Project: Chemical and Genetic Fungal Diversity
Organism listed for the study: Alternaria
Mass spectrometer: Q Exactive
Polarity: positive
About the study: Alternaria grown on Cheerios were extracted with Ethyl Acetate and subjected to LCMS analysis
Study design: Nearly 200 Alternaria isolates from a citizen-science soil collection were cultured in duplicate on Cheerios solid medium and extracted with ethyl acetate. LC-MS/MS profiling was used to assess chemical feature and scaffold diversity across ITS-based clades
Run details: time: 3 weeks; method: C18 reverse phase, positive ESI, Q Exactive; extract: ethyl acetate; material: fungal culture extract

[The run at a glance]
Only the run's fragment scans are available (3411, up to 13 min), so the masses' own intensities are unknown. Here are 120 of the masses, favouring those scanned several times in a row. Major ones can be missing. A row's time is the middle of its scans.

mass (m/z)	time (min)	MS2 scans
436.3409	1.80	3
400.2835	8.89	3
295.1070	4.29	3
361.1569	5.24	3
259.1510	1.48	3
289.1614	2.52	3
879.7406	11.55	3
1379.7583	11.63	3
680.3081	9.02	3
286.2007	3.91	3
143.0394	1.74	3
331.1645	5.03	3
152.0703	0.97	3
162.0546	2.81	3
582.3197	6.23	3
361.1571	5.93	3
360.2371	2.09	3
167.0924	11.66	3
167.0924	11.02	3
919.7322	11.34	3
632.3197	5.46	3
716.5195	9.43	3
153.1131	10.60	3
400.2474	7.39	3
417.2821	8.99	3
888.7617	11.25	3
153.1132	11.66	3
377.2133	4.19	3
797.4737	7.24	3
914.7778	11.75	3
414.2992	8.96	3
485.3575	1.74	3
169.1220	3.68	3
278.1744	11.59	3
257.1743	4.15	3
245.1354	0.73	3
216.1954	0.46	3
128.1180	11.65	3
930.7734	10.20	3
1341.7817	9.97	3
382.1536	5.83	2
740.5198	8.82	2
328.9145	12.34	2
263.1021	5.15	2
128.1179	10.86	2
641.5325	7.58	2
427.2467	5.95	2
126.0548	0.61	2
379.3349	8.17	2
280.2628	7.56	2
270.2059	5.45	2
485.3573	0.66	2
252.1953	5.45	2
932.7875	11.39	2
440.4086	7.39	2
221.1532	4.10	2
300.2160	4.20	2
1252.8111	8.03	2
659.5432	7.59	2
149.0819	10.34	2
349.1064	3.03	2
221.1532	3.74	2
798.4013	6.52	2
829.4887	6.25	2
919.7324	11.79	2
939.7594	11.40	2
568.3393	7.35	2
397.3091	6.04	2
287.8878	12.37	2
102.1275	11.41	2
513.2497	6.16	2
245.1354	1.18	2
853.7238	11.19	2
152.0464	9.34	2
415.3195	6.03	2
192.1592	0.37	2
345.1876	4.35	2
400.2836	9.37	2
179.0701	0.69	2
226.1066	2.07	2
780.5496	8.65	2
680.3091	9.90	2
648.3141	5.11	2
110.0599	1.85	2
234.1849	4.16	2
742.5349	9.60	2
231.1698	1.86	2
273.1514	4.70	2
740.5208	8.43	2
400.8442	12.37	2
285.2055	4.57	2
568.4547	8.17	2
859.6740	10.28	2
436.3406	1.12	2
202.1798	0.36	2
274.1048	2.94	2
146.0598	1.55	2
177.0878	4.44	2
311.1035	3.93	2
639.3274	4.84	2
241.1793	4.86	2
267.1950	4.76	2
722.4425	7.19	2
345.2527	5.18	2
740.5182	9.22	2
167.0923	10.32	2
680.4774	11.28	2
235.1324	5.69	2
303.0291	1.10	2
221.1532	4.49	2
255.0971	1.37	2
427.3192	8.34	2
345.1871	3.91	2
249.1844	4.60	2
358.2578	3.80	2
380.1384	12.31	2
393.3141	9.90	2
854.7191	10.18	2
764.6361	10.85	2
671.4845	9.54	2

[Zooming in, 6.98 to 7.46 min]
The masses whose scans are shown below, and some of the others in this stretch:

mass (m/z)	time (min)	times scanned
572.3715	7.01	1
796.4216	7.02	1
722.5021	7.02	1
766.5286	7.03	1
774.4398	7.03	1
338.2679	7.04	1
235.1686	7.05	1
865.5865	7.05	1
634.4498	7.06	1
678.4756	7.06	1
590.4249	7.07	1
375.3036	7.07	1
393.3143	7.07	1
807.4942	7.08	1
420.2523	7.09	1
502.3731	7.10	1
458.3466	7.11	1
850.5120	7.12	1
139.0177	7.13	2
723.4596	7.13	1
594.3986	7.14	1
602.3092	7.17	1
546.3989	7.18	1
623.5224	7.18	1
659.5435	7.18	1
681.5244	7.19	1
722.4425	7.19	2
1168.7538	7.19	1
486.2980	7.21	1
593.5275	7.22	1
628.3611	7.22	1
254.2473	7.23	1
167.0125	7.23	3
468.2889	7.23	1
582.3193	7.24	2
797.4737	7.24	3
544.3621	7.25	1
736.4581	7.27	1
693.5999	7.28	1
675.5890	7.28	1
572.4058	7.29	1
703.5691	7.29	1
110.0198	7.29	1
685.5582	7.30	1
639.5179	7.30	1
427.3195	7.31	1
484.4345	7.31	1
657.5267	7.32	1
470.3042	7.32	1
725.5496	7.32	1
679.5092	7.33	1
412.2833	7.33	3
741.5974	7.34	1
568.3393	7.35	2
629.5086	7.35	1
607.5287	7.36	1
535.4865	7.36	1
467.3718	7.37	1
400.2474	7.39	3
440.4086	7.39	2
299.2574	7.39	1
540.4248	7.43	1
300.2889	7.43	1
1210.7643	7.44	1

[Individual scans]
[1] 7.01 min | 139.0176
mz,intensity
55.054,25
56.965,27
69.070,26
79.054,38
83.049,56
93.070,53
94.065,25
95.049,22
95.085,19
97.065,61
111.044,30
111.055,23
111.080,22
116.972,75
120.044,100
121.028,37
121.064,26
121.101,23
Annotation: Small ions: 55.054 C4H7+.

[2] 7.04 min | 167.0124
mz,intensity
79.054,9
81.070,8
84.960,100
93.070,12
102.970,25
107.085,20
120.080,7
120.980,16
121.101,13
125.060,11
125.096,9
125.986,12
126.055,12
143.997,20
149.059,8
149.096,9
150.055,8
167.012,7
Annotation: Probably not a sample metabolite as such: calcium adduct ion, CaC5H7N2O2+.

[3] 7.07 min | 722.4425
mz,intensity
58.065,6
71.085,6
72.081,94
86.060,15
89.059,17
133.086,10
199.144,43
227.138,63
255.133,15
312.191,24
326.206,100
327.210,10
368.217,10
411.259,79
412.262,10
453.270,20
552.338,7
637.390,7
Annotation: Tentative composition C35H60N7O9+.
Assigned peaks:
  m/z 58.065 C3H8N+
  m/z 71.085 C5H11+
  m/z 72.081 C4H10N+
  m/z 86.060 C4H8NO+
  m/z 199.144 C10H19N2O2+
  m/z 227.138 C11H19N2O3+
  m/z 255.133 C12H19N2O4+
  m/z 312.191 C15H26N3O4+
  m/z 326.206 C16H28N3O4+
  m/z 368.217 C18H30N3O5+
  m/z 453.270 C22H37N4O6+
  m/z 552.338 C27H46N5O7+ (C8H14N2O2 lost)
  m/z 637.390 C31H53N6O8+ (C4H7NO lost)

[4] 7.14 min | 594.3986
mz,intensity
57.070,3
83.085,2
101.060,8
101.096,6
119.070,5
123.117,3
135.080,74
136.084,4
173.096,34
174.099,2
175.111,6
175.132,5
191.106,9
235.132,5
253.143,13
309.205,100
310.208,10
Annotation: C33H56NO8+; most likely C33H52O8 as [M+NH4]+. No structure assigned. Class: Benzene and substituted derivatives.
Assigned peaks:
  m/z 101.060 C5H9O2+
  m/z 101.096 C6H13O+
  m/z 119.070 C5H11O3+
  m/z 135.080 C9H11O+
  m/z 173.096 C12H13O+
  m/z 175.111 C12H15O+
  m/z 175.132 C9H19O3+
  m/z 191.106 C12H15O2+
  m/z 235.132 C14H19O3+
  m/z 253.143 C14H21O4+
  m/z 309.205 C18H29O4+
Ranked candidates for C33H52O8 [M+NH4]+:
  CCCCOCCOCC(O)COc1ccc(C(C)(C)c2ccc(OCC(O)COCCOCCCC)cc2)cc1 (in silico): 0.21
  something else: 0.79

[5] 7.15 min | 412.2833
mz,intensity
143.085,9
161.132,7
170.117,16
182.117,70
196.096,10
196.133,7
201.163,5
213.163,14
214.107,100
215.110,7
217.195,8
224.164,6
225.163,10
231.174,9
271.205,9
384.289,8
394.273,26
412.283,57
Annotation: Composition C26H38NO3+; not identified further. Class: Prenol lipids.
Assigned peaks:
  m/z 143.085 C11H11+
  m/z 161.132 C12H17+
  m/z 170.117 C9H16NO2+
  m/z 182.117 C10H16NO2+
  m/z 196.096 C10H14NO3+
  m/z 196.133 C11H18NO2+
  m/z 201.163 C15H21+
  m/z 213.163 C16H21+ (C10H17NO3 lost)
  m/z 217.195 C16H25+ (C10H13NO3 lost)
  m/z 224.164 C13H22NO2+ (C13H16O lost)
  m/z 225.163 C17H21+ (C9H17NO3 lost)
  m/z 231.174 C16H23O+ (C10H15NO2 lost)
  m/z 271.205 C19H27O+ (C7H11NO2 lost)
  m/z 384.289 C25H38NO2+ (CO lost)
  m/z 394.273 C26H36NO2+ (H2O lost)
  m/z 412.283 C26H38NO3+ (precursor)

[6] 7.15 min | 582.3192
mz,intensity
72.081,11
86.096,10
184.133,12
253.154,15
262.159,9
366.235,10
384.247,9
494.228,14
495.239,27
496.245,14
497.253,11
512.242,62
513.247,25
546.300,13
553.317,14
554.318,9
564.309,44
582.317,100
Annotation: Neutral losses: H2O to 564.309. Small ions: 86.096 C5H12N+, 72.081 C4H10N+. Formula candidates: C29H48N3O7S+, score 0.42.

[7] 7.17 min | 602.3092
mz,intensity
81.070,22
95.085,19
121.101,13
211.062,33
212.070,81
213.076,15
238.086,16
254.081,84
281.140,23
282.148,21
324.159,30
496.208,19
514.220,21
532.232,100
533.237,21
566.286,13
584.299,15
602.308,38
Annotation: Neutral losses: H2O to 584.299. Small ions: 121.101 C9H13+, 95.085 C7H11+, 81.070 C6H9+.

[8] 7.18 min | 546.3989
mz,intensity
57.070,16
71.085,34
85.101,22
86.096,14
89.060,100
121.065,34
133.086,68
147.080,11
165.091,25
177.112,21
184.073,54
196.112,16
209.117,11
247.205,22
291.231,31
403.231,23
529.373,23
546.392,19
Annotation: Neutral losses: NH3 to 529.373. Small ions: 165.091 C10H13O2+, 133.086 C6H13O3+, 121.065 C8H9O+, 89.060 C4H9O2+, 86.096 C5H12N+, 85.101 C6H13+, 71.085 C5H11+, 57.070 C4H9+.

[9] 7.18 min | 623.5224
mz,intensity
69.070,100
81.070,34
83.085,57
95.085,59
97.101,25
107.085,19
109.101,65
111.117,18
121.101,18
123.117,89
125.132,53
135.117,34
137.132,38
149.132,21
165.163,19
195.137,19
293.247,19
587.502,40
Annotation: Neutral losses: 2 H2O to 587.502. Formula candidates: C38H71O6+, score 0.83. The first would be C38H70O6 as [M+H]+. If C38H71O6+: assigned ions: 587.502 C38H67O4+, 293.247 C19H33O2+, 195.137 C12H19O2+, 165.163 C12H21+, 149.132 C11H17+, 137.132 C10H17+, 135.117 C10H15+, 125.132 C9H17+, 123.117 C9H15+, 121.101 C9H13+, 111.117 C8H15+, 109.101 C8H13+, 107.085 C8H11+, 97.101 C7H13+, 95.085 C7H11+, 83.085 C6H11+, 81.070 C6H9+, 69.070 C5H9+.

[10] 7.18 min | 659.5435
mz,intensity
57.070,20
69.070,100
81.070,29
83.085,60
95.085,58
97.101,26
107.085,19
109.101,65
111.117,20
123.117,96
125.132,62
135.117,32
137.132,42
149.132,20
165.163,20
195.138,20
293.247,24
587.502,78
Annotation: Formula candidates: C38H75O8+, score 0.87. The first would be C38H74O8 as [M+H]+. If C38H75O8+: peaks explained: 587.502 C38H67O4+, 293.247 C19H33O2+, 195.138 C12H19O2+, 165.163 C12H21+, 149.132 C11H17+, 137.132 C10H17+, 135.117 C10H15+, 125.132 C9H17+, 123.117 C9H15+, 111.117 C8H15+, 109.101 C8H13+, 107.085 C8H11+, 97.101 C7H13+, 95.085 C7H11+, 83.085 C6H11+, 81.070 C6H9+, 69.070 C5H9+, 57.070 C4H9+.

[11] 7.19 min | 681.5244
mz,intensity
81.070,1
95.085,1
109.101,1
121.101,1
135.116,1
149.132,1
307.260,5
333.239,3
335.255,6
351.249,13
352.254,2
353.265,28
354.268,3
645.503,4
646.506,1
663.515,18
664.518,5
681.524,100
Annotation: Neutral losses: H2O to 663.515, 2 H2O to 645.503.

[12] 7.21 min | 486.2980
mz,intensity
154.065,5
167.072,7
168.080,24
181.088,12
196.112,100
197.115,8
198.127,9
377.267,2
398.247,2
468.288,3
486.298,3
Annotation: Composition C32H40NO3+; not identified further.
Assigned peaks:
  m/z 154.065 C11H8N+
  m/z 168.080 C12H10N+
  m/z 181.088 C13H11N+•
  m/z 196.112 C14H14N+
  m/z 198.127 C14H16N+
  m/z 486.298 C32H40NO3+ (precursor)

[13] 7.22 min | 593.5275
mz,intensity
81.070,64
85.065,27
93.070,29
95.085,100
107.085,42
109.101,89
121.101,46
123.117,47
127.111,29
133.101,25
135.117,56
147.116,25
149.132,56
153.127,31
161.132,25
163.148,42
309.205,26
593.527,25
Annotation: Tentative composition C41H69O2+.
Assigned peaks:
  m/z 81.070 C6H9+
  m/z 85.065 C5H9O+
  m/z 93.070 C7H9+
  m/z 95.085 C7H11+
  m/z 107.085 C8H11+
  m/z 109.101 C8H13+
  m/z 121.101 C9H13+
  m/z 123.117 C9H15+
  m/z 127.111 C8H15O+
  m/z 133.101 C10H13+
  m/z 135.117 C10H15+
  m/z 147.116 C11H15+
  m/z 149.132 C11H17+
  m/z 153.127 C10H17O+
  m/z 161.132 C12H17+
  m/z 163.148 C12H19+
  m/z 593.527 C41H69O2+ (precursor)

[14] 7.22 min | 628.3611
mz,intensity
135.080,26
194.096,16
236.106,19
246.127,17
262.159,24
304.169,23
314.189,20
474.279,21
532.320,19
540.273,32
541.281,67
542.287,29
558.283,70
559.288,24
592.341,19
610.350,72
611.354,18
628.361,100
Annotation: Neutral losses: H2O to 610.350, 2 H2O to 592.341. Small ions: 135.080 C9H11O+. Formula candidates: C31H54N3O8S+, score 0.39.

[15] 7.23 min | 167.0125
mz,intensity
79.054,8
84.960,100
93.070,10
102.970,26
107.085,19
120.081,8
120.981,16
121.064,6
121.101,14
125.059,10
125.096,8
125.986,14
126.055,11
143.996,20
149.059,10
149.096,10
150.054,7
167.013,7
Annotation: Probably not a sample metabolite as such: calcium adduct ion, CaC5H7N2O2+.

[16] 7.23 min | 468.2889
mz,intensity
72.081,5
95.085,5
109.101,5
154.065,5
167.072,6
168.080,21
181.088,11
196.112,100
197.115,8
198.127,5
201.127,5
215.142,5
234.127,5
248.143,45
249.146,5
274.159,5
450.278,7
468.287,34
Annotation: Tentative composition C32H38NO2+.
Assigned peaks:
  m/z 72.081 C4H10N+
  m/z 95.085 C7H11+
  m/z 109.101 C8H13+
  m/z 154.065 C11H8N+
  m/z 168.080 C12H10N+
  m/z 181.088 C13H11N+•
  m/z 196.112 C14H14N+
  m/z 198.127 C14H16N+
  m/z 201.127 C14H17O+
  m/z 215.142 C15H19O+
  m/z 234.127 C17H16N+
  m/z 248.143 C18H18N+
  m/z 274.159 C20H20N+ (C12H18O2 lost)
  m/z 450.278 C32H36NO+ (H2O lost)
  m/z 468.287 C32H38NO2+ (precursor)

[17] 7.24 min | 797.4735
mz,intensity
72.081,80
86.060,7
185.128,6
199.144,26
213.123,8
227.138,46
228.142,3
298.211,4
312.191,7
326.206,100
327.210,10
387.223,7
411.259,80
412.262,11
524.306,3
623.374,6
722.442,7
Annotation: Small ions: 86.060 C4H8NO+, 72.081 C4H10N+.

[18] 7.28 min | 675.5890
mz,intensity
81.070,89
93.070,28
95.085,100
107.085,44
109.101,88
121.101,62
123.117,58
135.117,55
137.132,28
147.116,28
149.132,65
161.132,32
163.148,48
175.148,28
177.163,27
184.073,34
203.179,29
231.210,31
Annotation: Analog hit: DG 36:2 | [M+H]+ | delta +54.0470 | +C4H6. Formula C43H78O5, [M+H]+. The scaffold is a hypothesis.
Assigned peaks:
  m/z 81.070 C6H9+
  m/z 93.070 C7H9+
  m/z 95.085 C7H11+
  m/z 107.085 C8H11+
  m/z 109.101 C8H13+
  m/z 121.101 C9H13+
  m/z 123.117 C9H15+
  m/z 135.117 C10H15+
  m/z 137.132 C10H17+
  m/z 147.116 C11H15+
  m/z 149.132 C11H17+
  m/z 161.132 C12H17+
  m/z 163.148 C12H19+
  m/z 175.148 C13H19+
  m/z 177.163 C13H21+
  m/z 203.179 C15H23+
  m/z 231.210 C17H27+

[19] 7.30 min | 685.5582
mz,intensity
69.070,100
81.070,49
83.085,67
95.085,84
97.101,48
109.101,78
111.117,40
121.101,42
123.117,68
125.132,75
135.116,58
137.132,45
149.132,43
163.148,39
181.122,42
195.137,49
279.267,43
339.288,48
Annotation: Formula candidates: C40H77O8+, score 0.50. The first would be C40H76O8 as [M+H]+. If C40H77O8+: peaks explained: 339.288 C21H39O3+, 279.267 C19H35O+, 195.137 C12H19O2+, 181.122 C11H17O2+, 163.148 C12H19+, 149.132 C11H17+, 137.132 C10H17+, 135.116 C10H15+, 125.132 C9H17+, 123.117 C9H15+, 121.101 C9H13+, 111.117 C8H15+, 109.101 C8H13+, 97.101 C7H13+, 95.085 C7H11+, 83.085 C6H11+, 81.070 C6H9+, 69.070 C5H9+.

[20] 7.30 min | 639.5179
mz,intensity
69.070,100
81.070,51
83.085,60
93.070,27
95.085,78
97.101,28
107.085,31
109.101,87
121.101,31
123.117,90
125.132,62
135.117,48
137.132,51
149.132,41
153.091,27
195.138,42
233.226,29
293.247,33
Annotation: Formula candidates: C38H71O7+, score 0.87. The first would be C38H70O7 as [M+H]+. If C38H71O7+: peaks explained: 293.247 C19H33O2+, 233.226 C17H29+, 195.138 C12H19O2+, 153.091 C9H13O2+, 149.132 C11H17+, 137.132 C10H17+, 135.117 C10H15+, 125.132 C9H17+, 123.117 C9H15+, 121.101 C9H13+, 109.101 C8H13+, 107.085 C8H11+, 97.101 C7H13+, 95.085 C7H11+, 93.070 C7H9+, 83.085 C6H11+, 81.070 C6H9+, 69.070 C5H9+.

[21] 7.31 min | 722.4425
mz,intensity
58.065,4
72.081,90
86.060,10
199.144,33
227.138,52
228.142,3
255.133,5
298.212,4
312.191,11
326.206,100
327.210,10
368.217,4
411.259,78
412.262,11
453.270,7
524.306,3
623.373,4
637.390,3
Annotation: Tentative composition C35H60N7O9+.
Assigned peaks:
  m/z 72.081 C4H10N+
  m/z 86.060 C4H8NO+
  m/z 199.144 C10H19N2O2+
  m/z 227.138 C11H19N2O3+
  m/z 255.133 C12H19N2O4+
  m/z 312.191 C15H26N3O4+
  m/z 326.206 C16H28N3O4+
  m/z 453.270 C22H37N4O6+
  m/z 623.373 C30H51N6O8+ (C5H9NO lost)

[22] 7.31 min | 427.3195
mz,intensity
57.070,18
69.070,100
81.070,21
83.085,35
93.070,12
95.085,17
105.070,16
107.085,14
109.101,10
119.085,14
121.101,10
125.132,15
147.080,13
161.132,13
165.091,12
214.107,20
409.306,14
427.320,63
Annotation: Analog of Ergosterol peroxide (CC(C)C(C)C=CC(C)C1CCC2C1(C)CCC1C23C=CC2(CC(O)CCC12C)OO3); mass difference -2.0157, -H2. Likely C28H42O3, observed as [M+H]+. The scaffold is a hypothesis.
Assigned peaks:
  m/z 57.070 C4H9+
  m/z 69.070 C5H9+
  m/z 81.070 C6H9+
  m/z 83.085 C6H11+
  m/z 93.070 C7H9+
  m/z 95.085 C7H11+
  m/z 105.070 C8H9+
  m/z 107.085 C8H11+
  m/z 109.101 C8H13+
  m/z 119.085 C9H11+
  m/z 121.101 C9H13+
  m/z 147.080 C10H11O+
  m/z 161.132 C12H17+
  m/z 427.320 C28H43O3+ (precursor)

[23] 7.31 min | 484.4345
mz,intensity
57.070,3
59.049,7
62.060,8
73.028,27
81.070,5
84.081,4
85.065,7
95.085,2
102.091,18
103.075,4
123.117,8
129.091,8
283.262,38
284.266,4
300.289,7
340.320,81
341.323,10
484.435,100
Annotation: Tentative composition C29H58NO4+.
Assigned peaks:
  m/z 59.049 C3H7O+
  m/z 62.060 C2H8NO+
  m/z 73.028 C3H5O2+
  m/z 81.070 C6H9+
  m/z 84.081 C5H10N+
  m/z 85.065 C5H9O+
  m/z 102.091 C5H12NO+
  m/z 103.075 C5H11O2+
  m/z 123.117 C9H15+
  m/z 129.091 C7H13O2+
  m/z 283.262 C18H35O2+
  m/z 300.289 C18H38NO2+ (C11H20O2 lost)
  m/z 340.320 C21H42NO2+ (C8H16O2 lost)
  m/z 484.435 C29H58NO4+ (precursor)

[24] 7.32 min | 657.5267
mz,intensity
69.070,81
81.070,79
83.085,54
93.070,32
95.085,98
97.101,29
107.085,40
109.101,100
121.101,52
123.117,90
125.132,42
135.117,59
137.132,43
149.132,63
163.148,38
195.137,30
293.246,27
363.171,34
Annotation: Small ions: 163.148 C12H19+, 149.132 C11H17+, 137.132 C10H17+, 135.117 C10H15+, 125.132 C9H17+, 123.117 C9H15+, 121.101 C9H13+, 109.101 C8H13+, 107.085 C8H11+, 97.101 C7H13+, 95.085 C7H11+, 93.070 C7H9+, 83.085 C6H11+, 81.070 C6H9+, 69.070 C5H9+. Formula candidates: C38H73O8+, score 0.29.

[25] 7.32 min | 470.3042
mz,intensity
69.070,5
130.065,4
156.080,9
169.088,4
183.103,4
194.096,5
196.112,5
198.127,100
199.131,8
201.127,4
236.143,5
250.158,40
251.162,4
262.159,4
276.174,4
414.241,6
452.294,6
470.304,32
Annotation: Composition C32H40NO2+; not identified further.
Assigned peaks:
  m/z 69.070 C5H9+
  m/z 130.065 C9H8N+
  m/z 156.080 C11H10N+
  m/z 194.096 C14H12N+
  m/z 196.112 C14H14N+
  m/z 198.127 C14H16N+
  m/z 201.127 C14H17O+
  m/z 236.143 C17H18N+
  m/z 250.158 C18H20N+
  m/z 414.241 C28H32NO2+ (C4H8 lost)
  m/z 452.294 C32H38NO+ (H2O lost)
  m/z 470.304 C32H40NO2+ (precursor)

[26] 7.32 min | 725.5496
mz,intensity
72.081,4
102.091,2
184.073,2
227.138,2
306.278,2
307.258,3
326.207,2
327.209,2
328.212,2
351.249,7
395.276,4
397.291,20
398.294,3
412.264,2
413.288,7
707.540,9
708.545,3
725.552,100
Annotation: Neutral losses: H2O to 707.540. Small ions: 102.091 C5H12NO+, 72.081 C4H10N+.

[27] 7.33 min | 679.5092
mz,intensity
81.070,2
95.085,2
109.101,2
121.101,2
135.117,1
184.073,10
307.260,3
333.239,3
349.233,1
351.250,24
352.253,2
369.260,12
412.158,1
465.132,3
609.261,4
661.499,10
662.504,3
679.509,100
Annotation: Neutral losses: H2O to 661.499. Small ions: 121.101 C9H13+, 109.101 C8H13+, 95.085 C7H11+, 81.070 C6H9+.

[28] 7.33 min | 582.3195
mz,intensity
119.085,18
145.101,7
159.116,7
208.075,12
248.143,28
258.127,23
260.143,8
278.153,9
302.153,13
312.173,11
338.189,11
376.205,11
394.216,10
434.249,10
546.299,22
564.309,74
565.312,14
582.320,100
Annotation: Tentative composition C37H44NO5+.
Assigned peaks:
  m/z 119.085 C9H11+
  m/z 145.101 C11H13+
  m/z 159.116 C12H15+
  m/z 208.075 C14H10NO+
  m/z 248.143 C18H18N+
  m/z 258.127 C19H16N+
  m/z 260.143 C19H18N+
  m/z 278.153 C19H20NO+
  m/z 302.153 C21H20NO+
  m/z 312.173 C23H22N+
  m/z 338.189 C25H24N+
  m/z 376.205 C28H26N+
  m/z 394.216 C28H28NO+ (C9H16O4 lost)
  m/z 546.299 C37H40NO3+ (2 H2O lost)
  m/z 564.309 C37H42NO4+ (H2O lost)
  m/z 582.320 C37H44NO5+ (precursor)

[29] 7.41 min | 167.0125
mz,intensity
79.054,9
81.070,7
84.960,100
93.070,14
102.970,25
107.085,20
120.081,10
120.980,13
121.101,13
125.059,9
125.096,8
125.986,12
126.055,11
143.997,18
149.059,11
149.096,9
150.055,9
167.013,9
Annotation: Probably not a sample metabolite as such: calcium adduct ion, CaC5H7N2O2+.

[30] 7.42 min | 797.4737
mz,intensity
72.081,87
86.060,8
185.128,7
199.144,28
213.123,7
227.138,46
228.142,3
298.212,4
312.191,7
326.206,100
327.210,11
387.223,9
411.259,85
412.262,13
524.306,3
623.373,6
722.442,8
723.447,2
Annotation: Small ions: 86.060 C4H8NO+, 72.081 C4H10N+.

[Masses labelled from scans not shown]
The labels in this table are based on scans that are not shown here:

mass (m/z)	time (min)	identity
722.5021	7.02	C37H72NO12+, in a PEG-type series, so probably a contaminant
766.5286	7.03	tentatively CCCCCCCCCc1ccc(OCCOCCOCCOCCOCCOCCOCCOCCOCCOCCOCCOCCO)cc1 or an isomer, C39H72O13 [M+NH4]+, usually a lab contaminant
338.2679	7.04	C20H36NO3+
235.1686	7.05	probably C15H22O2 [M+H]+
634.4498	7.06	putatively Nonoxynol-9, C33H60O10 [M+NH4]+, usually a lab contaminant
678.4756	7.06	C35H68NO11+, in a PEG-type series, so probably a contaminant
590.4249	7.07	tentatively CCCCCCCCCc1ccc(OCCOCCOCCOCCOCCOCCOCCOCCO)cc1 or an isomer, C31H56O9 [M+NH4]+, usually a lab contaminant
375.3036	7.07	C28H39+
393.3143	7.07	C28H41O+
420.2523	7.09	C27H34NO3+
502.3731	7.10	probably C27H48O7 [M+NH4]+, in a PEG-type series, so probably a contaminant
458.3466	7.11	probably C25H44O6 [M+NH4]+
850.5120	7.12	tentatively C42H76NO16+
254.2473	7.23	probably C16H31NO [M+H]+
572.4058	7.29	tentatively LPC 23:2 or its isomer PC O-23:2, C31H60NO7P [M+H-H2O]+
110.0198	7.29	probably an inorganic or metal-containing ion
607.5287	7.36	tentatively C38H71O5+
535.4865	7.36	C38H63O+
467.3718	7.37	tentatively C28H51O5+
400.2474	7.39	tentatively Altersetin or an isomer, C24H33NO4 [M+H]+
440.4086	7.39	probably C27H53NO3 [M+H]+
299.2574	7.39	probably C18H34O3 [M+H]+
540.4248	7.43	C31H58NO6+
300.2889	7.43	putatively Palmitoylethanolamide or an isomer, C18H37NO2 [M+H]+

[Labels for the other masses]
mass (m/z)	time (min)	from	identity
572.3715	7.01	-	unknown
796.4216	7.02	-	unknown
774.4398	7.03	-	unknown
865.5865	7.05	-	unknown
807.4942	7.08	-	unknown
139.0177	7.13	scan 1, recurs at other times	unknown (perhaps background, or a peak's tail)
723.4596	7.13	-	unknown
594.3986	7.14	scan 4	probably C33H52O8 [M+NH4]+
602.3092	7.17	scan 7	unknown
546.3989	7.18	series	probably an ethoxylated polymer, in a series 44.026 Da apart in neutral mass
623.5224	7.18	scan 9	unknown
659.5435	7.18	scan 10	unknown
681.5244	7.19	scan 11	unknown
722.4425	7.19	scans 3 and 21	tentatively C35H60N7O9+
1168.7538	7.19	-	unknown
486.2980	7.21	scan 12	C32H40NO3+
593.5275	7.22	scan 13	tentatively C41H69O2+
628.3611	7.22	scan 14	unknown
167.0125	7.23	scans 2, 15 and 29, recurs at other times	probably a calcium adduct ion (perhaps background, or a peak's tail)
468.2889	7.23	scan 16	tentatively C32H38NO2+
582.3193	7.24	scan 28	tentatively C37H44NO5+
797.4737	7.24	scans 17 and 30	unknown
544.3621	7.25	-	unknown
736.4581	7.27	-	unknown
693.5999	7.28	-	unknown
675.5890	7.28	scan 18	probably C43H78O5 [M+H]+
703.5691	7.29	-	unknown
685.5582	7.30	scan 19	unknown
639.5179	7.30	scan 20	unknown
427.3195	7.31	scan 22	probably C28H42O3 [M+H]+
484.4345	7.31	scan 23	tentatively C29H58NO4+
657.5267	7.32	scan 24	unknown
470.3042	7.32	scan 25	C32H40NO2+
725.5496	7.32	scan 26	unknown
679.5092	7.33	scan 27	unknown
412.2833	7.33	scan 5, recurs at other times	C26H38NO3+ (perhaps background, or a peak's tail)
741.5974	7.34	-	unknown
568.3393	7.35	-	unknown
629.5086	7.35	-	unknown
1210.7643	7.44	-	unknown